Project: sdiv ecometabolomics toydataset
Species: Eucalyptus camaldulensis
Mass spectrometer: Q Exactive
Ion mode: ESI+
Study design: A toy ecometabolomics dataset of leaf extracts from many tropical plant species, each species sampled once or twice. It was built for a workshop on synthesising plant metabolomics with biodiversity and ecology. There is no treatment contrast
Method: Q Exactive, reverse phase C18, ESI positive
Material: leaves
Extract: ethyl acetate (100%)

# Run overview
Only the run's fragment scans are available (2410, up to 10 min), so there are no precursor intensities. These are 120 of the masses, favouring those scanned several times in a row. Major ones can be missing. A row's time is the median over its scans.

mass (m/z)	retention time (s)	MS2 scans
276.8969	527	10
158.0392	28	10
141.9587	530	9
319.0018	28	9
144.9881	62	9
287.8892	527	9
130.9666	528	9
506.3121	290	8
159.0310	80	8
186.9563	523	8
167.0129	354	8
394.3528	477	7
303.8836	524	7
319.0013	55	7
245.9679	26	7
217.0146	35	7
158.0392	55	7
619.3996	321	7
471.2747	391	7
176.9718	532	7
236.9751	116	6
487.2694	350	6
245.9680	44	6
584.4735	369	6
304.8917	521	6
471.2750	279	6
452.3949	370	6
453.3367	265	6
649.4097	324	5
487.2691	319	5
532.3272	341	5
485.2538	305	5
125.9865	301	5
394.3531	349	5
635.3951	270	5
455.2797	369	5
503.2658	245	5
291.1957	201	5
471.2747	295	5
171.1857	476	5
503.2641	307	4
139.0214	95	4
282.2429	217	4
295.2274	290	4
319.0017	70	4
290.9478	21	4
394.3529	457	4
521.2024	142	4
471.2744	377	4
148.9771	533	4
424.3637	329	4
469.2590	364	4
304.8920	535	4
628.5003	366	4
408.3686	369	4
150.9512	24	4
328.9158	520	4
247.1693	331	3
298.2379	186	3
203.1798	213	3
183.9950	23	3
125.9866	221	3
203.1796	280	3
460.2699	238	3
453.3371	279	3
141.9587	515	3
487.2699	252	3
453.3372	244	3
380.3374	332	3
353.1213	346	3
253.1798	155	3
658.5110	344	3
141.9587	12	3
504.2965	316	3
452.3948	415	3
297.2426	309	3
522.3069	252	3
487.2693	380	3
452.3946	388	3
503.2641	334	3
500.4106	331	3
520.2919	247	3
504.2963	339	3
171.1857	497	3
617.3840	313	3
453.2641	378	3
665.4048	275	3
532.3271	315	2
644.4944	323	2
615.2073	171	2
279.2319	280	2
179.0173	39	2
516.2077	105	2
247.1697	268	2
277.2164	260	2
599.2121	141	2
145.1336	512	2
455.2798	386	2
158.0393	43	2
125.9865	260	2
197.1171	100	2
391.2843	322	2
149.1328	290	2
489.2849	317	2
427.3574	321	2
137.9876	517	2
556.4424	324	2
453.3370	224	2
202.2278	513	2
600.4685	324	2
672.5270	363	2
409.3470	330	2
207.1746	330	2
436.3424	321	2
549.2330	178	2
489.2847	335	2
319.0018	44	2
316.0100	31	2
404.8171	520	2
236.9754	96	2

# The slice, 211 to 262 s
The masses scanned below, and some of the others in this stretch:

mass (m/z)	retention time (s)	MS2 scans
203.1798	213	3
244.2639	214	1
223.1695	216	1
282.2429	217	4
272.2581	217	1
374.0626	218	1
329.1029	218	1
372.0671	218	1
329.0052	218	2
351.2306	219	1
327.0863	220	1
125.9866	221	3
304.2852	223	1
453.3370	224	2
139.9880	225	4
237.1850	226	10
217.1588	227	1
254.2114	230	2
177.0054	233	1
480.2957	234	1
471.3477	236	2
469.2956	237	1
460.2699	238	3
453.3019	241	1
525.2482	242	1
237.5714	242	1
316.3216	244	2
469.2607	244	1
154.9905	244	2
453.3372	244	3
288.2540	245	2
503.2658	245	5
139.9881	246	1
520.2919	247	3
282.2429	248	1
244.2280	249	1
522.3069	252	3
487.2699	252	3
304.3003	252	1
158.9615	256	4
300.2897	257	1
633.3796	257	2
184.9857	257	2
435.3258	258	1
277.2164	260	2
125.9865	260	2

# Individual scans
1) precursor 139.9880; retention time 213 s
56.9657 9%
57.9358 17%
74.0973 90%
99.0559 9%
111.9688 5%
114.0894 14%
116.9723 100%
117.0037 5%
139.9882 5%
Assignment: Likely inorganic or metal-containing ion. This scan alone may not settle the call. Confidence 0.78.

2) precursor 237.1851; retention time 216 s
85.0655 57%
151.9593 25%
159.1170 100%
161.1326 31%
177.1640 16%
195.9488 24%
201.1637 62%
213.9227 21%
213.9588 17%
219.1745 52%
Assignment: The ion is C15H25O2+. Confidence 1.00.
Assigned peaks: 85.0655 C5H9O+ | 159.1170 C12H15+ | 161.1326 C12H17+ | 177.1640 C13H21+ | 201.1637 C15H21+ | 219.1745 C15H23O+

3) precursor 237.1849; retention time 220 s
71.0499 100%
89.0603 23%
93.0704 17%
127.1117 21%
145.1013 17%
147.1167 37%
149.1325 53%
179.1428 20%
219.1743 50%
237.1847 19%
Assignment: The ion is C15H25O2+. Confidence 1.00.
Assigned peaks: 71.0499 C4H7O+ | 93.0704 C7H9+ | 127.1117 C8H15O+ | 147.1167 C11H15+ | 149.1325 C11H17+ | 179.1428 C12H19O+ | 219.1743 C15H23O+ | 237.1847 precursor

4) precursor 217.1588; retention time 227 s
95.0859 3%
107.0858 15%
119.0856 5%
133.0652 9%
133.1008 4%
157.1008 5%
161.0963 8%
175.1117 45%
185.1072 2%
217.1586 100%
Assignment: The ion is C15H21O+. Confidence 1.00.
Assigned peaks: 95.0859 C7H11+ | 107.0858 C8H11+ | 119.0856 C9H11+ | 133.0652 C9H9O+ | 133.1008 C10H13+ | 157.1008 C12H13+ | 161.0963 C11H13O+ | 175.1117 C12H15O+ | 217.1586 precursor

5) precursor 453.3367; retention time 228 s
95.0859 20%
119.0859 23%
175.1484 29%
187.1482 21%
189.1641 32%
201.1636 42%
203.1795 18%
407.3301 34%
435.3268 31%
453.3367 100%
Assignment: The ion is C30H45O3+. Confidence 1.00. Class: Prenol lipids.
Assigned peaks: 95.0859 C7H11+ | 119.0859 C9H11+ | 175.1484 C13H19+ | 187.1482 C14H19+ | 189.1641 C14H21+ | 201.1636 C15H21+ | 203.1795 C15H23+ | 407.3301 C29H43O+ | 435.3268 C30H43O2+ | 453.3367 precursor

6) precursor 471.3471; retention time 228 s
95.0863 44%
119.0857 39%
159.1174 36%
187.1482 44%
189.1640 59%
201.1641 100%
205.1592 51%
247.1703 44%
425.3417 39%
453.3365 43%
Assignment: Ion C30H47O4+, likely [M+H]+ of C30H46O4; structure open. Confidence 0.93.
Candidates for C30H46O4 [M+H]+, with the chance of each: C=C(C)C1CCC2(C(=O)O)CCC3(C)C(CCC4C5(C)CCC(=O)C(C)(C)C5C(O)CC43C)C12 0.05 | Gypsogenin, CC1(C)CCC2(C(=O)O)CCC3(C)C(=CCC4C5(C)CCC(O)C(C)(C=O)C5CCC43C)C2C1 0.05 | none of these 0.90
Assigned peaks: 95.0863 C7H11+ | 119.0857 C9H11+ | 159.1174 C12H15+ | 187.1482 C14H19+ | 189.1640 C14H21+ | 201.1641 C15H21+ | 205.1592 C14H21O+ | 247.1703 C16H23O2+ | 425.3417 C29H45O2+ | 453.3365 C30H45O3+

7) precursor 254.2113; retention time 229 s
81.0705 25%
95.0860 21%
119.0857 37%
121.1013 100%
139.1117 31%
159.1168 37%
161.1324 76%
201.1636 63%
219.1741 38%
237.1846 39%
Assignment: The ion is C15H28NO2+. Confidence 1.00.
Assigned peaks: 81.0705 C6H9+ | 95.0860 C7H11+ | 119.0857 C9H11+ | 121.1013 C9H13+ | 139.1117 C9H15O+ | 159.1168 C12H15+ | 161.1324 C12H17+ | 201.1636 C15H21+ | 219.1741 C15H23O+ | 237.1846 C15H25O2+

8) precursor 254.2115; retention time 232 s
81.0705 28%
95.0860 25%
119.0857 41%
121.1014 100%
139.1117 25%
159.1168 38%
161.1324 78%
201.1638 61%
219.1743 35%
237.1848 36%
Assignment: The ion is C15H28NO2+. Confidence 1.00.
Assigned peaks: 81.0705 C6H9+ | 95.0860 C7H11+ | 119.0857 C9H11+ | 121.1014 C9H13+ | 139.1117 C9H15O+ | 159.1168 C12H15+ | 161.1324 C12H17+ | 201.1638 C15H21+ | 219.1743 C15H23O+ | 237.1848 C15H25O2+

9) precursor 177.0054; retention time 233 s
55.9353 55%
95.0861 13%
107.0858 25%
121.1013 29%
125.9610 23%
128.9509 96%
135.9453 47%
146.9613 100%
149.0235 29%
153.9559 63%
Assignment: Likely inorganic or metal-containing ion. Confidence 0.65.

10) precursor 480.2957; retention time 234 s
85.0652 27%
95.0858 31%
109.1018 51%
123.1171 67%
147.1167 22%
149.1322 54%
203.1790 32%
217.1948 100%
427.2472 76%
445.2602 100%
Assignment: Best ion formula, uncertain: C26H42NO7+. Confidence 0.89.
Assigned peaks: 85.0652 C5H9O+ | 95.0858 C7H11+ | 109.1018 C8H13+ | 123.1171 C9H15+ | 147.1167 C11H15+ | 149.1322 C11H17+ | 203.1790 C15H23+ | 217.1948 C16H25+ | 427.2472 C26H35O5+ | 445.2602 C26H37O6+

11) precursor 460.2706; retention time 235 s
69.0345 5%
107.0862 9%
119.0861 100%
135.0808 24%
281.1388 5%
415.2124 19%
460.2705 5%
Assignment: Best ion formula, uncertain: C26H38NO6+. This scan alone may not settle the call. Confidence 0.70.
Assigned peaks: 69.0345 C4H5O+ | 107.0862 C8H11+ | 119.0861 C9H11+ | 135.0808 C9H11O+ | 281.1388 C15H21O5+ | 415.2124 C24H31O6+ | 460.2705 precursor

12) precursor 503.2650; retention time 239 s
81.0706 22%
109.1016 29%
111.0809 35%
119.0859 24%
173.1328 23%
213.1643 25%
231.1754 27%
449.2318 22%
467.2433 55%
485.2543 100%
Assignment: Best ion formula, uncertain: C28H39O8+. Confidence 0.53.
Assigned peaks: 81.0706 C6H9+ | 109.1016 C8H13+ | 111.0809 C7H11O+ | 119.0859 C9H11+ | 173.1328 C13H17+ | 213.1643 C16H21+ | 231.1754 C16H23O+ | 449.2318 C28H33O5+ | 467.2433 C28H35O6+ | 485.2543 C28H37O7+

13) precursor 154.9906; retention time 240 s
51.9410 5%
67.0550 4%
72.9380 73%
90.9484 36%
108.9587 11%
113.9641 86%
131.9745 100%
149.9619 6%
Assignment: Likely inorganic or metal-containing ion. Confidence 0.80.

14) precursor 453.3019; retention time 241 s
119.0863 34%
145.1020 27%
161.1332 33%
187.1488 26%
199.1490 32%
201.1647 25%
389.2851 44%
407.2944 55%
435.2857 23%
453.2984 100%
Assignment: The ion is C29H41O4+. Confidence 1.00.
Assigned peaks: 119.0863 C9H11+ | 145.1020 C11H13+ | 161.1332 C12H17+ | 187.1488 C14H19+ | 199.1490 C15H19+ | 201.1647 C15H21+ | 389.2851 C28H37O+ | 407.2944 C28H39O2+ | 453.2984 precursor

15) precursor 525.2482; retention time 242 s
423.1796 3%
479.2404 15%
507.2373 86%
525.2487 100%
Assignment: Best ion formula, uncertain: C30H37O8+. Confidence 0.76.
Assigned peaks: 423.1796 C25H27O6+ | 507.2373 C30H35O7+ | 525.2487 precursor

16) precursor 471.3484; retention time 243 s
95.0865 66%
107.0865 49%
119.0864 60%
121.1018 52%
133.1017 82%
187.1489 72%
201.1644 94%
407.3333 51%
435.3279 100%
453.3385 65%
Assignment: The ion is C30H47O4+. Confidence 1.00.
Assigned peaks: 95.0865 C7H11+ | 107.0865 C8H11+ | 119.0864 C9H11+ | 121.1018 C9H13+ | 133.1017 C10H13+ | 187.1489 C14H19+ | 201.1644 C15H21+ | 407.3333 C29H43O+ | 435.3279 C30H43O2+ | 453.3385 C30H45O3+

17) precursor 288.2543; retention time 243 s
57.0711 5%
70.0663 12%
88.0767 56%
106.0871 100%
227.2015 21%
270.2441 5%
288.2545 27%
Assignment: [M+H]+ of Lauryl diethanolamide (C16H33NO3); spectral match. CCCCCCCCCCCC(=O)N(CCO)CCO Chain, branch and double-bond positions are not determined. Belongs to Fatty Acyls.
Assigned peaks: 70.0663 C4H8N+ | 88.0767 C4H10NO+ | 106.0871 C4H12NO2+ | 227.2015 C14H27O2+ | 270.2441 C16H32NO2+ | 288.2545 precursor

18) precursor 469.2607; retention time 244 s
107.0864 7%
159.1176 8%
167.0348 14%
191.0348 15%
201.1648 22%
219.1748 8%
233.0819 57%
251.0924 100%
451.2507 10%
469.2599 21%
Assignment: The ion is C28H37O6+. Confidence 0.99.
Candidates for C28H36O6 [M+H]+, with the chance of each: Eucalyptal C, C=C1CCC(=C(C)C)C2C3Oc4c(C=O)c(O)c(C=O)c(O)c4C(CC(C)C)C3(C)CCC12O 0.08 | C=C1CCC2C(C3C1CC(=O)C3(C)C(CC(C)C)c1c(O)c(C=O)c(O)c(C=O)c1O)C2(C)C 0.04 | C=C1CCC2C(C3Oc4c(C=O)c(O)c(C(=O)CC(C)C)c(O)c4CC3(C)CCC1=O)C2(C)C 0.03 | none of these 0.85
Assigned peaks: 107.0864 C8H11+ | 159.1176 C12H15+ | 167.0348 C8H7O4+ | 191.0348 C10H7O4+ | 201.1648 C15H21+ | 219.1748 C15H23O+ | 233.0819 C13H13O4+ | 251.0924 C13H15O5+ | 451.2507 C28H35O5+ | 469.2599 precursor

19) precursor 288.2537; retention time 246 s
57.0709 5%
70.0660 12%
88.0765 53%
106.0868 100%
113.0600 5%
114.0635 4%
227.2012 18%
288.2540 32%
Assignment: Neutral formula C16H33NO3 ([M+H]+); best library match Lauryl diethanolamide, SMILES CCCCCCCCCCCC(=O)N(CCO)CCO. The spectrum does not place double bonds or branches. (Lipids and lipid-like molecules > Fatty Acyls).
Assigned peaks: 57.0709 C4H9+ | 70.0660 C4H8N+ | 88.0765 C4H10NO+ | 106.0868 C4H12NO2+ | 227.2012 C14H27O2+ | 288.2540 precursor

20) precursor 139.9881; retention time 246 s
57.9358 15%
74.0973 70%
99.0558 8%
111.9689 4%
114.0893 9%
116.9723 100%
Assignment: Likely inorganic or metal-containing ion. This scan alone may not settle the call. Confidence 0.78.

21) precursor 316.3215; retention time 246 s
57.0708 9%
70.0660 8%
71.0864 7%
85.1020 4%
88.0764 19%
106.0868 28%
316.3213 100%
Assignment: The ion is C19H42NO2+. Confidence 1.00.
Assigned peaks: 57.0708 C4H9+ | 71.0864 C5H11+ | 85.1020 C6H13+ | 316.3213 precursor

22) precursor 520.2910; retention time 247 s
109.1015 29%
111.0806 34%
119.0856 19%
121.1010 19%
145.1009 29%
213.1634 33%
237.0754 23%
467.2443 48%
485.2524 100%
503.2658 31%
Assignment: Ion C28H42NO8+, likely [M+NH4]+ of C28H38O8; structure open. Confidence 0.79.
Assigned peaks: 109.1015 C8H13+ | 111.0806 C7H11O+ | 119.0856 C9H11+ | 121.1010 C9H13+ | 145.1009 C11H13+ | 213.1634 C16H21+ | 237.0754 C12H13O5+ | 467.2443 C28H35O6+ | 485.2524 C28H37O7+ | 503.2658 C28H39O8+

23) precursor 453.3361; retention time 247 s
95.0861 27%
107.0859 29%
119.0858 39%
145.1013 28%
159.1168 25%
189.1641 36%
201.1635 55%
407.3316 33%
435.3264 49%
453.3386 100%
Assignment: The ion is C30H45O3+. Confidence 1.00. Class: Prenol lipids.
Assigned peaks: 95.0861 C7H11+ | 107.0859 C8H11+ | 119.0858 C9H11+ | 145.1013 C11H13+ | 159.1168 C12H15+ | 189.1641 C14H21+ | 201.1635 C15H21+ | 407.3316 C29H43O+ | 435.3264 C30H43O2+ | 453.3386 precursor

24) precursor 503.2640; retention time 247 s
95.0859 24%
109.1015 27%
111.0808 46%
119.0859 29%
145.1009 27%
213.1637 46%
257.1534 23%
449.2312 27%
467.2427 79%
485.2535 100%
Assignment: Elutes with scan 22, and the two masses fit one molecule, C28H38O8, as [M+NH4]+ there and [M+H]+ here. So this ion is probably C28H39O8+.
Assigned peaks: 95.0859 C7H11+ | 109.1015 C8H13+ | 111.0808 C7H11O+ | 119.0859 C9H11+ | 145.1009 C11H13+ | 213.1637 C16H21+ | 257.1534 C17H21O2+ | 449.2312 C28H33O5+ | 467.2427 C28H35O6+ | 485.2535 C28H37O7+

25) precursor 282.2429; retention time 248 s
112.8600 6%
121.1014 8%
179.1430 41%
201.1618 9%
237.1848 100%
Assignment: The ion is C17H32NO2+. Confidence 0.97.
Assigned peaks: 121.1014 C9H13+ | 179.1430 C12H19O+ | 237.1848 C15H25O2+

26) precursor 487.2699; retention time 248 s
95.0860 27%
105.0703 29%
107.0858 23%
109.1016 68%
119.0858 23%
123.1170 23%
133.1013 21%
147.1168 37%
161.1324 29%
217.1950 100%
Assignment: The ion is C28H39O7+. Confidence 0.97.
Assigned peaks: 95.0860 C7H11+ | 105.0703 C8H9+ | 107.0858 C8H11+ | 109.1016 C8H13+ | 119.0858 C9H11+ | 123.1170 C9H15+ | 133.1013 C10H13+ | 147.1168 C11H15+ | 161.1324 C12H17+ | 217.1950 C16H25+

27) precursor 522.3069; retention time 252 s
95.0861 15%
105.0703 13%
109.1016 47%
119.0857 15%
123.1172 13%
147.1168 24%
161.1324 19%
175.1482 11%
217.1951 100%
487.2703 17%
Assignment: Ion C28H44NO8+, likely [M+NH4]+ of C28H40O8; structure open. Confidence 0.77.
Assigned peaks: 95.0861 C7H11+ | 105.0703 C8H9+ | 109.1016 C8H13+ | 119.0857 C9H11+ | 123.1172 C9H15+ | 147.1168 C11H15+ | 161.1324 C12H17+ | 175.1482 C13H19+ | 217.1951 C16H25+ | 487.2703 C28H39O7+

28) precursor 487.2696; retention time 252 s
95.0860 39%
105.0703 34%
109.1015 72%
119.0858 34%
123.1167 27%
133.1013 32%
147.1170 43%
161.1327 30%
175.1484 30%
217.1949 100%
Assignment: Appears at about the same time as scan 27, and the two masses fit one molecule, C28H40O8, as [M+NH4]+ there and [M+H-H2O]+ here. So this ion is probably C28H39O7+.
Assigned peaks: 95.0860 C7H11+ | 105.0703 C8H9+ | 109.1015 C8H13+ | 119.0858 C9H11+ | 123.1167 C9H15+ | 133.1013 C10H13+ | 147.1170 C11H15+ | 161.1327 C12H17+ | 175.1484 C13H19+ | 217.1949 C16H25+

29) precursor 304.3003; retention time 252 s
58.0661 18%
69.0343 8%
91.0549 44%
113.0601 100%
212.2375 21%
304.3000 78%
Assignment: The ion is C21H38N+.

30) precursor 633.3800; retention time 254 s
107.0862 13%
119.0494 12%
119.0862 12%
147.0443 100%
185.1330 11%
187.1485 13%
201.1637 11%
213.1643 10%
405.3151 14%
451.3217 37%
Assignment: Ion C39H53O7+, likely [M+H]+ of C39H52O7; structure open. Confidence 0.91.
Assigned peaks: 107.0862 C8H11+ | 119.0494 C8H7O+ | 119.0862 C9H11+ | 147.0443 C9H7O2+ | 185.1330 C14H17+ | 187.1485 C14H19+ | 201.1637 C15H21+ | 213.1643 C16H21+ | 405.3151 C29H41O+ | 451.3217 C30H43O3+

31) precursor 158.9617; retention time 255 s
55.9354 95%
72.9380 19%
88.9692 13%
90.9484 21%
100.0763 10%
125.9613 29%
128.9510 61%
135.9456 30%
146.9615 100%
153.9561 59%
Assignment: Likely salt cluster ion. Confidence 0.80.

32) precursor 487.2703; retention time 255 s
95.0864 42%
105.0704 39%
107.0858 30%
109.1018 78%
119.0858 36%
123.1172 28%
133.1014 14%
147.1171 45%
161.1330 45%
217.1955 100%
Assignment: Appears at about the same time as scan 27, and the two masses fit one molecule, C28H40O8, as [M+NH4]+ there and [M+H-H2O]+ here. That would make the ion C28H39O7+.
Assigned peaks: 95.0864 C7H11+ | 105.0704 C8H9+ | 107.0858 C8H11+ | 109.1018 C8H13+ | 119.0858 C9H11+ | 123.1172 C9H15+ | 133.1014 C10H13+ | 147.1171 C11H15+ | 161.1330 C12H17+ | 217.1955 C16H25+

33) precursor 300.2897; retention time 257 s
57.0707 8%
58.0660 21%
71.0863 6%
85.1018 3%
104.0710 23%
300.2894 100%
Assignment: The ion is C18H38NO2+. Confidence 1.00.
Candidates, with the chance of each: laurcetium, CCCCCCCCCCCC[N+](C)(C)CC(=O)OCC as [M]+ 0.06 | carboxymethyl-dimethyl-tetradecylazanium, CCCCCCCCCCCCCC[N+](C)(C)CC(=O)O as [M+H]+ 0.04 | none of these 0.90
Assigned peaks: 57.0707 C4H9+ | 58.0660 C3H8N+ | 71.0863 C5H11+ | 85.1018 C6H13+ | 104.0710 C4H10NO2+ | 300.2894 precursor

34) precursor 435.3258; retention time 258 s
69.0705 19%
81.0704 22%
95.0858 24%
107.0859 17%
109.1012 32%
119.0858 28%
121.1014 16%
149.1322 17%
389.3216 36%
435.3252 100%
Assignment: The ion is C30H43O2+. Confidence 1.00.
Assigned peaks: 69.0705 C5H9+ | 81.0704 C6H9+ | 95.0858 C7H11+ | 107.0859 C8H11+ | 109.1012 C8H13+ | 119.0858 C9H11+ | 121.1014 C9H13+ | 149.1322 C11H17+ | 389.3216 C29H41+ | 435.3252 precursor

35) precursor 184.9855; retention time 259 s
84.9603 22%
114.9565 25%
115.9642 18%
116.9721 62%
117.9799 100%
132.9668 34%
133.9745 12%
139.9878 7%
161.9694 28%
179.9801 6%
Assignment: Likely inorganic or metal-containing ion. Confidence 0.80.

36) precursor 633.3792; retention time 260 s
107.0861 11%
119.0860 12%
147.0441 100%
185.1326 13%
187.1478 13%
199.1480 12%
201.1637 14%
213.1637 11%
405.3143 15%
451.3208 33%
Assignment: Ion C39H53O7+, likely [M+H]+ of C39H52O7; structure open. Confidence 0.91.
Assigned peaks: 107.0861 C8H11+ | 119.0860 C9H11+ | 147.0441 C9H7O2+ | 185.1326 C14H17+ | 187.1478 C14H19+ | 199.1480 C15H19+ | 201.1637 C15H21+ | 213.1637 C16H21+ | 405.3143 C29H41O+ | 451.3208 C30H43O3+

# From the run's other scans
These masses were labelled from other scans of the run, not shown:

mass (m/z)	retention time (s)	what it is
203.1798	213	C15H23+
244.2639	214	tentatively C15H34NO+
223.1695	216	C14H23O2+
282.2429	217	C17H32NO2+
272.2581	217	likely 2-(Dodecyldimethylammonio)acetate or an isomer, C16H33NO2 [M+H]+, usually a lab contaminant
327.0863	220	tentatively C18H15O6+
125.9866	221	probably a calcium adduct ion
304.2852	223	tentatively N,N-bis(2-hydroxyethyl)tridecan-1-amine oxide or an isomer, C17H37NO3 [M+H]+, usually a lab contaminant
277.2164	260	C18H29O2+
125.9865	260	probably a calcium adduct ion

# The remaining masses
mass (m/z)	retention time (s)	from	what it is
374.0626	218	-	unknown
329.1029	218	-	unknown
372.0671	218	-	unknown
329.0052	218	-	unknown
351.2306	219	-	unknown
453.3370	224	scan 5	C30H45O3+
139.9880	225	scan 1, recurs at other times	probably an inorganic or metal-containing ion (perhaps background, or a peak's tail)
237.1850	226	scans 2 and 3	C15H25O2+
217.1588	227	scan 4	C15H21O+
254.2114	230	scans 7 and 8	C15H28NO2+
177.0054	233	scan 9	probably an inorganic or metal-containing ion
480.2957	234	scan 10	tentatively C26H42NO7+
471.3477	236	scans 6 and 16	probably C30H46O4 [M+H]+
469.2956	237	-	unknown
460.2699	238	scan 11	tentatively C26H38NO6+
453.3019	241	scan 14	C29H41O4+
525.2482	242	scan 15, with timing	tentatively C30H37O8+, though it may just be [M+Na]+ of the molecule that gives 520.2919 (C28H38O8)
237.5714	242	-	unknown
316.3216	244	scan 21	C19H42NO2+
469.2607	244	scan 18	C28H37O6+
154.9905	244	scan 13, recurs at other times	probably an inorganic or metal-containing ion (perhaps background, or a peak's tail)
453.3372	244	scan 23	C30H45O3+
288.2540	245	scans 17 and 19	putatively Lauryl diethanolamide or an isomer, C16H33NO3 [M+H]+, usually a lab contaminant
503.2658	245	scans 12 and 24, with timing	probably [M+H]+ of the molecule that gives 520.2919 (C28H38O8)
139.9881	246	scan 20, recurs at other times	probably an inorganic or metal-containing ion (perhaps background, or a peak's tail)
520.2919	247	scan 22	probably C28H38O8 [M+NH4]+
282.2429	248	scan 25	C17H32NO2+
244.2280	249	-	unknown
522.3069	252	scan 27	probably C28H40O8 [M+NH4]+
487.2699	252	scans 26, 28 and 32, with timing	probably [M+H-H2O]+ of the molecule that gives 522.3069 (C28H40O8)
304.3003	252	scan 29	probably C21H38N+
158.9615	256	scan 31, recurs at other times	probably a salt cluster ion (perhaps background, or a peak's tail)
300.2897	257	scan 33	C18H38NO2+
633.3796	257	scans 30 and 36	probably C39H52O7 [M+H]+
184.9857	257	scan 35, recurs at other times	probably an inorganic or metal-containing ion (perhaps background, or a peak's tail)
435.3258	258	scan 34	C30H43O2+

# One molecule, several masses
- At 247 s, 2 masses probably come from one molecule, C28H38O8: 520.2919 [M+NH4]+ and 503.2658 [M+H]+.
- At 252 s, 2 masses probably come from one molecule, C28H40O8: 522.3069 [M+NH4]+ and 487.2699 [M+H-H2O]+.